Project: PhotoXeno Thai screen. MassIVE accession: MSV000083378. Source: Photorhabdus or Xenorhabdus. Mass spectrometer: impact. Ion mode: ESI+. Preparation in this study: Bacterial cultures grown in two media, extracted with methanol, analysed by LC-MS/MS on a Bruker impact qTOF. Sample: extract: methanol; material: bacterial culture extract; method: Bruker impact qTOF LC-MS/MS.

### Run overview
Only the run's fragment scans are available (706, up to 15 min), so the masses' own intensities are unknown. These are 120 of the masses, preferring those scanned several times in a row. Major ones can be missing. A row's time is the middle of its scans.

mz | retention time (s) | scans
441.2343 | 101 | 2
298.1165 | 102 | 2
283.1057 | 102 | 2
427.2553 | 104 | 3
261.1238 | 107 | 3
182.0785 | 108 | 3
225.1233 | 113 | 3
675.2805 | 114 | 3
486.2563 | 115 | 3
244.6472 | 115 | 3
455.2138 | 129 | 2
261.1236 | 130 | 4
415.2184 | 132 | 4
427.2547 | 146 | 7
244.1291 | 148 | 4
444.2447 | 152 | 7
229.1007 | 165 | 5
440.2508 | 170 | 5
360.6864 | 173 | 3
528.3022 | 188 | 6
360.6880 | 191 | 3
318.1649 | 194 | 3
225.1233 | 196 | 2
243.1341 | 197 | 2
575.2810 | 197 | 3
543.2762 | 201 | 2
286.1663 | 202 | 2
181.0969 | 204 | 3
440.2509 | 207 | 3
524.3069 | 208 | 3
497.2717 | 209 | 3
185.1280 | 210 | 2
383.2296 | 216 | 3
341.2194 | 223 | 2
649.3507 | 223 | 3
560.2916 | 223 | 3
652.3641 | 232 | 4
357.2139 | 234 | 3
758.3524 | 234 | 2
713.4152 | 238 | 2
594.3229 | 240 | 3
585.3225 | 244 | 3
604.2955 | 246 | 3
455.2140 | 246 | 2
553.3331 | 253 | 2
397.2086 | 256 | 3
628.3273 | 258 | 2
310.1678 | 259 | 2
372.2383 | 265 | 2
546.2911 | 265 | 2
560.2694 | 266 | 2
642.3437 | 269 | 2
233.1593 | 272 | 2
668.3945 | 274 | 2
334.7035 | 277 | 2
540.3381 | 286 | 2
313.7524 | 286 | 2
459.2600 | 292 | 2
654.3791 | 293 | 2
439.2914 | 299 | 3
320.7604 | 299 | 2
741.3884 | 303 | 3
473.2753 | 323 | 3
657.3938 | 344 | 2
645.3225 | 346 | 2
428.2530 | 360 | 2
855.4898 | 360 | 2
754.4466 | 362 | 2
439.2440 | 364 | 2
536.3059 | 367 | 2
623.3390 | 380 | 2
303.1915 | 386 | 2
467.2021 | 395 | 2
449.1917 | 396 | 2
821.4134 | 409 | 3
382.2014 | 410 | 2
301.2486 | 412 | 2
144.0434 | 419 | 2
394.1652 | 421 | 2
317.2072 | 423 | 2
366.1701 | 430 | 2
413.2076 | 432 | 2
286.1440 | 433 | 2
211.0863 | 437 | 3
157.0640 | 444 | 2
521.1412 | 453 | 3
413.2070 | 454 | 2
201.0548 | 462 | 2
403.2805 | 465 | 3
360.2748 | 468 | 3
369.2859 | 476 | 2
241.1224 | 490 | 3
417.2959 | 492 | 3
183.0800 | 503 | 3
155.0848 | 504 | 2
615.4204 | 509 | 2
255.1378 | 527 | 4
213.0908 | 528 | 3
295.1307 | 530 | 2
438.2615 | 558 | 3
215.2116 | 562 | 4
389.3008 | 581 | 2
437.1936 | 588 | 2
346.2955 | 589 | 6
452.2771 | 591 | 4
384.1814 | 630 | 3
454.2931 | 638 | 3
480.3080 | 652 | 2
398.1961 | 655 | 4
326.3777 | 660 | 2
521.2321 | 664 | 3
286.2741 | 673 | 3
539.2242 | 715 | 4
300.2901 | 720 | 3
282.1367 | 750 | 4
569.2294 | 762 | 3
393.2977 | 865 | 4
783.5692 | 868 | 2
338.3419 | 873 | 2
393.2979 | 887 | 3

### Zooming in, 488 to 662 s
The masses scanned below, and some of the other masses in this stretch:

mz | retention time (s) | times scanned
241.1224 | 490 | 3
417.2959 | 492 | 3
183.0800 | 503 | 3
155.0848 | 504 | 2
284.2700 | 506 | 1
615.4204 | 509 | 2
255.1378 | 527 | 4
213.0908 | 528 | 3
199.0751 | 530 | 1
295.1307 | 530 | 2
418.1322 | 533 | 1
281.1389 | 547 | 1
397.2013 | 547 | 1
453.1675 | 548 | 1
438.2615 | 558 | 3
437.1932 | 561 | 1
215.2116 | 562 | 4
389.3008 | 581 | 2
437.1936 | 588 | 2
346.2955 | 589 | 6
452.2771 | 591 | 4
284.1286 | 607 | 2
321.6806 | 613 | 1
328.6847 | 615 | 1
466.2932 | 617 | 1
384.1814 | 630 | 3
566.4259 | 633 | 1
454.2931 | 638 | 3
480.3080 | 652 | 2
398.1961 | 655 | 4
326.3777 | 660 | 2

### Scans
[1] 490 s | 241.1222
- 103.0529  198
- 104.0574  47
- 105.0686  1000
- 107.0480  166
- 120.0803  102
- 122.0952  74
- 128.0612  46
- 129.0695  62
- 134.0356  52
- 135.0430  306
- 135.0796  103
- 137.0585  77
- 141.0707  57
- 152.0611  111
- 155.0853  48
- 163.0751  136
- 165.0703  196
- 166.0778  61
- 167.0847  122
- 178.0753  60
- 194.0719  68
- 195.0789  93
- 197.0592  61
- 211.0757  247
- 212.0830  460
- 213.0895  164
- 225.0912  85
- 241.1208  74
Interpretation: Mass differences fit C2H4 to 213.0895, C6H6 to 163.0751. Tentative formulas, best first: C16H17O2+ 0.81. Under C16H17O2+: fragment formulas: 225.0912 C15H13O2+, 213.0895 C14H13O2+, 211.0757 C14H11O2+, 197.0592 C13H9O2+, 195.0789 C14H11O+, 167.0847 C13H11+, 165.0703 C13H9+, 163.0751 C10H11O2+, 155.0853 C12H11+, 141.0707 C11H9+, 137.0585 C8H9O2+, 135.0796 C9H11O+, 135.0430 C8H7O2+, 129.0695 C10H9+, 107.0480 C7H7O+, 105.0686 C8H9+, 103.0529 C8H7+. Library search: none.

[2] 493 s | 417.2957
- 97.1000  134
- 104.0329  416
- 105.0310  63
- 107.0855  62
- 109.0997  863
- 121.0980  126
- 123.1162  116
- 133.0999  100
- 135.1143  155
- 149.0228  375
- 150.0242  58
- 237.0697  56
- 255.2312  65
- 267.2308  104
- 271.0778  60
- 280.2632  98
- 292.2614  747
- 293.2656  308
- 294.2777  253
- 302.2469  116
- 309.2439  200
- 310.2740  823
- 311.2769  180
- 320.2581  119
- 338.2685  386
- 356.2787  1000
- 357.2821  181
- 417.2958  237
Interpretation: Ion C21H41N2O6+, likely [M+H]+ of C21H40N2O6; structure open. Estimated probability 0.76.
Peak formulas, by exact mass: m/z 417.2958 C21H41N2O6+ (precursor); m/z 356.2787 C20H38NO4+ (loss of CH3NO2); m/z 338.2685 C20H36NO3+ (loss of CH5NO3); m/z 320.2581 C20H34NO2+; m/z 310.2740 C19H36NO2+; m/z 302.2469 C20H32NO+; m/z 294.2777 C19H36NO+; m/z 292.2614 C19H34NO+; m/z 280.2632 C18H34NO+; m/z 267.2308 C17H31O2+; m/z 255.2312 C16H31O2+; m/z 149.0228 C8H5O3+; m/z 135.1143 C10H15+; m/z 133.0999 C10H13+; m/z 123.1162 C9H15+; m/z 121.0980 C4H13N2O2+; m/z 109.0997 C8H13+; m/z 107.0855 C8H11+; m/z 105.0310 C7H5O+; m/z 104.0329 C3H6NO3+; m/z 97.1000 C7H13+

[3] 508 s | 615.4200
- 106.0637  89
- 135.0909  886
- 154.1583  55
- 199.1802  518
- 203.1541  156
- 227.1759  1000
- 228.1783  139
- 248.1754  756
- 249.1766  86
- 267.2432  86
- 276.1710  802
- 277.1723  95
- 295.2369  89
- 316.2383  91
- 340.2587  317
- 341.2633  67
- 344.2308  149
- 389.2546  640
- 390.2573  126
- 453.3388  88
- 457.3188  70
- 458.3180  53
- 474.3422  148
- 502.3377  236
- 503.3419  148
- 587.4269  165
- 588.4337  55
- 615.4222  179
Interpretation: [M+H]+ of C33H54N6O5; probably GameXPeptide F, CC(C)CC1NC(=O)C(Cc2ccc(N)cc2)NC(=O)C(CC(C)C)NC(=O)C(CC(C)C)NC(=O)C(CC(C)C)NC1=O or a near isomer. Estimated probability 0.73. Class: Carboxylic acids and derivatives.
Peak formulas, by exact mass: m/z 615.4222 C33H55N6O5+ (precursor); m/z 587.4269 C32H55N6O4+ (loss of CO); m/z 389.2546 C21H33N4O3+; m/z 344.2308 C20H30N3O2+; m/z 316.2383 C19H30N3O+; m/z 267.2432 C16H31N2O+; m/z 248.1754 C14H22N3O+; m/z 203.1541 C13H19N2+; m/z 199.1802 C11H23N2O+; m/z 154.1583 C10H20N+; m/z 135.0909 C8H11N2+; m/z 106.0637 C7H8N+

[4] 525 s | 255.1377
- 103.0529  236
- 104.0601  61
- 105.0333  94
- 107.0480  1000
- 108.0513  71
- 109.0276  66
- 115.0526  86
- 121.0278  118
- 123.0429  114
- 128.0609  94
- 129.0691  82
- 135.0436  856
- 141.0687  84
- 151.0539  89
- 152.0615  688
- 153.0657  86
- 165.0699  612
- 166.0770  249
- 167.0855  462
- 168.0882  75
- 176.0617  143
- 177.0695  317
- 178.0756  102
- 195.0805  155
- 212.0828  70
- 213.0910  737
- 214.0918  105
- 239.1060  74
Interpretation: Likely calcium adduct ion: CaC14H24Na+. Estimated probability 0.52.

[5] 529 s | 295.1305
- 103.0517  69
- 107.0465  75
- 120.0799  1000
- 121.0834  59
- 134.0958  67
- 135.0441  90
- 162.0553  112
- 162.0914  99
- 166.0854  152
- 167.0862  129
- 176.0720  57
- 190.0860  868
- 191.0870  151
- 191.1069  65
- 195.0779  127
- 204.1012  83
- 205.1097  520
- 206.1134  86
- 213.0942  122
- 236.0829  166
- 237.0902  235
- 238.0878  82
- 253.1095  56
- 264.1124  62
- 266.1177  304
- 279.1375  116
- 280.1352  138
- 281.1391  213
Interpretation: Ion C14H19N2O5+, likely [M+H]+ of C14H18N2O5; structure open. Estimated probability 0.82. Class: Carboxylic acids and derivatives. This scan alone may not settle the call.
Peak formulas, by exact mass: m/z 204.1012 C12H14NO2+ (loss of C2H5NO3); m/z 191.1069 C12H15O2+; m/z 190.0860 C11H12NO2+; m/z 167.0862 C13H11+; m/z 166.0854 C9H12NO2+; m/z 162.0914 C10H12NO+; m/z 162.0553 C9H8NO2+; m/z 135.0441 C8H7O2+; m/z 134.0958 C9H12N+; m/z 107.0465 C7H7O+; m/z 103.0517 C8H7+

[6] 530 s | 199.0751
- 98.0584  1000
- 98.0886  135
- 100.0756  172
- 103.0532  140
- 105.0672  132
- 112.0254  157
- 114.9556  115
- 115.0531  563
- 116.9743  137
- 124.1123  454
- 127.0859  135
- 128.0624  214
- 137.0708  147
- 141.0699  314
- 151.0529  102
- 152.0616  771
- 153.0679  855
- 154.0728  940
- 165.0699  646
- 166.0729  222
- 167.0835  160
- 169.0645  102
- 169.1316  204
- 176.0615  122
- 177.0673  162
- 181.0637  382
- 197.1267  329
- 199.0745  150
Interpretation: Ion formula probably C13H11O2+. This scan alone may not settle the call. Much of the strong signal is not assigned to this ion.

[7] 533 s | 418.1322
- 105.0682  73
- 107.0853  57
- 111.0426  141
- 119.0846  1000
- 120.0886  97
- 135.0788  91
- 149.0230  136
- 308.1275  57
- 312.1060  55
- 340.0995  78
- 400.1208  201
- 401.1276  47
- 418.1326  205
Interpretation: Mass differences fit H2O to 400.1208. Small ions: 107.0853 C8H11+. Tentative formulas, best first: C21H21N3NaO5+ 0.38; C21H25ClN3O2S+ 0.10. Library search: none.

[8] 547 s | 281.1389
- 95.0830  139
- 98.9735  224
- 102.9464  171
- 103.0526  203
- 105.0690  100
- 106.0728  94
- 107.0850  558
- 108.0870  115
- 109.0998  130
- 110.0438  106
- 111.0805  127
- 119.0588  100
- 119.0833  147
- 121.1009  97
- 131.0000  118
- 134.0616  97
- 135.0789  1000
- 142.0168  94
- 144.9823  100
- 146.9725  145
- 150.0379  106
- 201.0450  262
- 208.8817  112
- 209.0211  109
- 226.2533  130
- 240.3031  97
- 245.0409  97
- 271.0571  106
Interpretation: Ion formula probably C15H21O5+. The call may need more than this one scan. Estimated probability 0.55.
Peak formulas, by exact mass: m/z 135.0789 C9H11O+; m/z 121.1009 C9H13+; m/z 119.0833 C9H11+; m/z 111.0805 C7H11O+; m/z 109.0998 C8H13+; m/z 107.0850 C8H11+; m/z 105.0690 C8H9+; m/z 103.0526 C8H7+; m/z 95.0830 C7H11+

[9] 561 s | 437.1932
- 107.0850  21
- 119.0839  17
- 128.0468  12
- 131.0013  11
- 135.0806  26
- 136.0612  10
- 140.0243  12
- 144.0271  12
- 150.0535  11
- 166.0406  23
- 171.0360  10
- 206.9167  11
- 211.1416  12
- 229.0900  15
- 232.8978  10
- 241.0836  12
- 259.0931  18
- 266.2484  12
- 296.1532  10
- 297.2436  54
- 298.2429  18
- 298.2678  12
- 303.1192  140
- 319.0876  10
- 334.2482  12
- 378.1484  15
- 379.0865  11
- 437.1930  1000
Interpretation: Ion C24H30NaO6+, likely [M+Na]+ of C24H30O6; structure open. This scan alone may not settle the call. Estimated probability 0.81.
Peak formulas, by exact mass: m/z 437.1930 C24H30NaO6+ (precursor); m/z 135.0806 C9H11O+; m/z 107.0850 C8H11+
Possible structures for C24H30O6 [M+Na]+ (probability): Dimethyldibenzylidene sorbitol, Cc1ccc(C2OC3COC(c4ccc(C)c(C)c4)OC3C(C(O)CO)O2)cc1C 19%; CCc1ccc(C2OC3COC(c4ccc(CC)cc4)OC3C(C(O)CO)O2)cc1 4%; Cc1ccc(C2OC3COC(c4ccc(C)cc4C)OC3C(C(O)CO)O2)c(C)c1 4%; Cc1ccc(C2OCC(C3OC(c4ccc(C)c(C)c4)OC3C(O)CO)O2)cc1C 3%; something else 70%

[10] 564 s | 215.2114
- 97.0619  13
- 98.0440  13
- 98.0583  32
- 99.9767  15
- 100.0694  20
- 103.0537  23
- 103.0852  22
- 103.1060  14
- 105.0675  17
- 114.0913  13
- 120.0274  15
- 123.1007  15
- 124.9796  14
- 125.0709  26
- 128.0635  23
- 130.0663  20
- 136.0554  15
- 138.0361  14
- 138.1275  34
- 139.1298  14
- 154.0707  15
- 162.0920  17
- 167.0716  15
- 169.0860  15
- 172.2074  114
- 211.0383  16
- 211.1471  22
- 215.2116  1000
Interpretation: Mass differences fit HNCO to 172.2074. Small ions: 103.0852 C4H11N2O+. No formula scored well. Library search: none.

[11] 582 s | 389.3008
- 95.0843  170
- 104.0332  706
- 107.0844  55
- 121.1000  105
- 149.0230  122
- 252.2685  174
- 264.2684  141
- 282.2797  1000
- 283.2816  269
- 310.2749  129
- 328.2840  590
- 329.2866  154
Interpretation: Small ions: 104.0332 C3H6NO3+. Tentative formulas, best first: C20H41N2O5+ 0.09. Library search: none.

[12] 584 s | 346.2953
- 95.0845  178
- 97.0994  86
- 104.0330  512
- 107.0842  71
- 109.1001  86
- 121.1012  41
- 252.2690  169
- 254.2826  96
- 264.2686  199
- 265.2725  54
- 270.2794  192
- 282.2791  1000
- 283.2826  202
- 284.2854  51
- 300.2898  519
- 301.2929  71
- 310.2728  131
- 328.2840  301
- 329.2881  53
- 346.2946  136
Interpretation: Ion formula probably C19H40NO4+. This scan alone may not settle the call. Estimated probability 0.72.
Peak formulas, by exact mass: m/z 346.2946 C19H40NO4+ (precursor); m/z 328.2840 C19H38NO3+ (loss of H2O); m/z 310.2728 C19H36NO2+ (loss of 2 H2O); m/z 300.2898 C18H38NO2+ (loss of CH2O2); m/z 282.2791 C18H36NO+ (loss of CH2O2 + H2O); m/z 270.2794 C17H36NO+ (loss of C2H4O3); m/z 264.2686 C18H34N+; m/z 254.2826 C17H36N+ (loss of C2H4O4); m/z 252.2690 C17H34N+ (loss of C2H6O4); m/z 121.1012 C9H13+; m/z 109.1001 C8H13+; m/z 107.0842 C8H11+; m/z 104.0330 C3H6NO3+; m/z 97.0994 C7H13+; m/z 95.0845 C7H11+

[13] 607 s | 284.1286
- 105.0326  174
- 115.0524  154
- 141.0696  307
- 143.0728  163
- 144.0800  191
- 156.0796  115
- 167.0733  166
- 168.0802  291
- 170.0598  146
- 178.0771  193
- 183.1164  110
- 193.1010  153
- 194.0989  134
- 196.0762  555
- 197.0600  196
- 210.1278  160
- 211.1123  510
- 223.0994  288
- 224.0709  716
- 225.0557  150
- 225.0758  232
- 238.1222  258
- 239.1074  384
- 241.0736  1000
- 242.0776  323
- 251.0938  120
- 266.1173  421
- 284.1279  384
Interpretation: Mass differences fit H2O to 266.1173, CH3NO to 239.1074, CH2O2 to 238.1222, C2H2O3 to 210.1278. Tentative formulas, best first: C17H18NO3+ 0.73; C14H22NO3S+ 0.26. Top candidate: [M+H]+ of C17H17NO3. Under C17H18NO3+: peaks explained: 266.1173 C17H16NO2+, 239.1074 C16H15O2+, 238.1222 C16H16NO+, 224.0709 C14H10NO2+, 211.1123 C15H15O+, 210.1278 C15H16N+, 197.0600 C13H9O2+, 196.0762 C13H10NO+, 193.1010 C15H13+, 183.1164 C14H15+, 170.0598 C11H8NO+, 168.0802 C12H10N+, 156.0796 C11H10N+, 144.0800 C10H10N+, 141.0696 C11H9+, 115.0524 C9H7+, 105.0326 C7H5O+. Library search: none.

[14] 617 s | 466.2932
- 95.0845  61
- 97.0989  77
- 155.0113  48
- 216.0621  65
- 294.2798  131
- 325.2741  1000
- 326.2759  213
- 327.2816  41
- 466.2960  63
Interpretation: Tentatively the lipid LPE 17:1 (C22H44NO7P, [M+H]+). Estimated probability 0.54.
Peak formulas, by exact mass: m/z 325.2741 C20H37O3+; m/z 294.2798 C19H36NO+; m/z 97.0989 C7H13+; m/z 95.0845 C7H11+

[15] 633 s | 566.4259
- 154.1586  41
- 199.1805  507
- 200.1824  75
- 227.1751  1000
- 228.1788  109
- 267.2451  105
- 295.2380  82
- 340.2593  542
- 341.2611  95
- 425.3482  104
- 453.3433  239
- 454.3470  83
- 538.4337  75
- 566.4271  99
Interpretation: Ion C30H56N5O5+, likely [M+H]+ of C30H55N5O5; structure open. Estimated probability 0.98. Class: Carboxylic acids and derivatives.
Peak formulas, by exact mass: m/z 566.4271 C30H56N5O5+ (precursor); m/z 538.4337 C29H56N5O4+ (loss of CO); m/z 340.2593 C18H34N3O3+; m/z 199.1805 C11H23N2O+; m/z 154.1586 C10H20N+
Possible structures for C30H55N5O5 [M+H]+ (probability): CC(C)CC1NC(=O)C(CC(C)C)NC(=O)C(CC(C)C)NC(=O)C(CC(C)C)NC(=O)C(CC(C)C)NC1=O 19%; Viscumamide, CCC(C)C1NC(=O)C(CC(C)C)NC(=O)C(C(C)CC)NC(=O)C(CC(C)C)NC(=O)C(CC(C)C)NC1=O 13%; Clavatustide C, CCC(C)C1NC(=O)C(CC(C)C)NC(=O)C(CC(C)C)NC(=O)C(CC(C)C)NC(=O)C(C(C)CC)NC1=O 7%; Cyclo-(L-Ile-Leu-Leu-Leu-Leu), CCC(C)C1NC(=O)C(CC(C)C)NC(=O)C(CC(C)C)NC(=O)C(CC(C)C)NC(=O)C(CC(C)C)NC1=O 7%; something else 54%

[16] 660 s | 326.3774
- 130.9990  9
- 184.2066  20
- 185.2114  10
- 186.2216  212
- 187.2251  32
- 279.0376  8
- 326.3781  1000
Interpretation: [M]+ of C22H48N; probably Didecyl-dimethylammonium, CCCCCCCCCC[N+](C)(C)CCCCCCCCCC or a near isomer. Estimated probability 0.84. Class: Organonitrogen compounds. This scan alone may not settle the call.
Peak formulas, by exact mass: m/z 326.3781 C22H48N+ (precursor); m/z 186.2216 C12H28N+; m/z 184.2066 C12H26N+
Possible structures for C22H48N [M]+ (probability): Didecyl-dimethylammonium, CCCCCCCCCC[N+](C)(C)CCCCCCCCCC 31%; something else 69%

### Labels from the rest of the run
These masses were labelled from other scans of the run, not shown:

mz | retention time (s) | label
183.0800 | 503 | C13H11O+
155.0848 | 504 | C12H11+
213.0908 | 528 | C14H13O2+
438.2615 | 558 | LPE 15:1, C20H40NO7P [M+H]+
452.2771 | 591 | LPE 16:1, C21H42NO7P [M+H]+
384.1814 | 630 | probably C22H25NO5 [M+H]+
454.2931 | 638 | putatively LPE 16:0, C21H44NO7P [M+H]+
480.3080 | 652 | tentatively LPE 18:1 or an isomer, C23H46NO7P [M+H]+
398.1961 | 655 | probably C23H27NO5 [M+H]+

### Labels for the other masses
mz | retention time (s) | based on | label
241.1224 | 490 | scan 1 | unknown
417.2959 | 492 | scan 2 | probably C21H40N2O6 [M+H]+
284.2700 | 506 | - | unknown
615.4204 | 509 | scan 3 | likely GameXPeptide F or an isomer, C33H54N6O5 [M+H]+
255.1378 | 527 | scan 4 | probably a calcium adduct ion
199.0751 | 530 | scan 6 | tentatively C13H11O2+ (the spectrum may be mixed)
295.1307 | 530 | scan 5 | probably C14H18N2O5 [M+H]+
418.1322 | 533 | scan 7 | unknown
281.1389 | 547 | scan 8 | tentatively C15H21O5+
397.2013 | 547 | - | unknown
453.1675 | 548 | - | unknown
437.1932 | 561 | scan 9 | probably C24H30O6 [M+Na]+
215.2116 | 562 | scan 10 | unknown
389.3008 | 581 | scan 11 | unknown
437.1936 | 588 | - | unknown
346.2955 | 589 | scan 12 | tentatively C19H40NO4+
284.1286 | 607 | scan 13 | unknown
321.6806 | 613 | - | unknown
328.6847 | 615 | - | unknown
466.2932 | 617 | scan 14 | tentatively LPE 17:1, C22H44NO7P [M+H]+
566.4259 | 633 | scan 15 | probably C30H55N5O5 [M+H]+
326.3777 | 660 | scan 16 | likely Didecyl-dimethylammonium or an isomer, C22H48N [M]+, usually a lab contaminant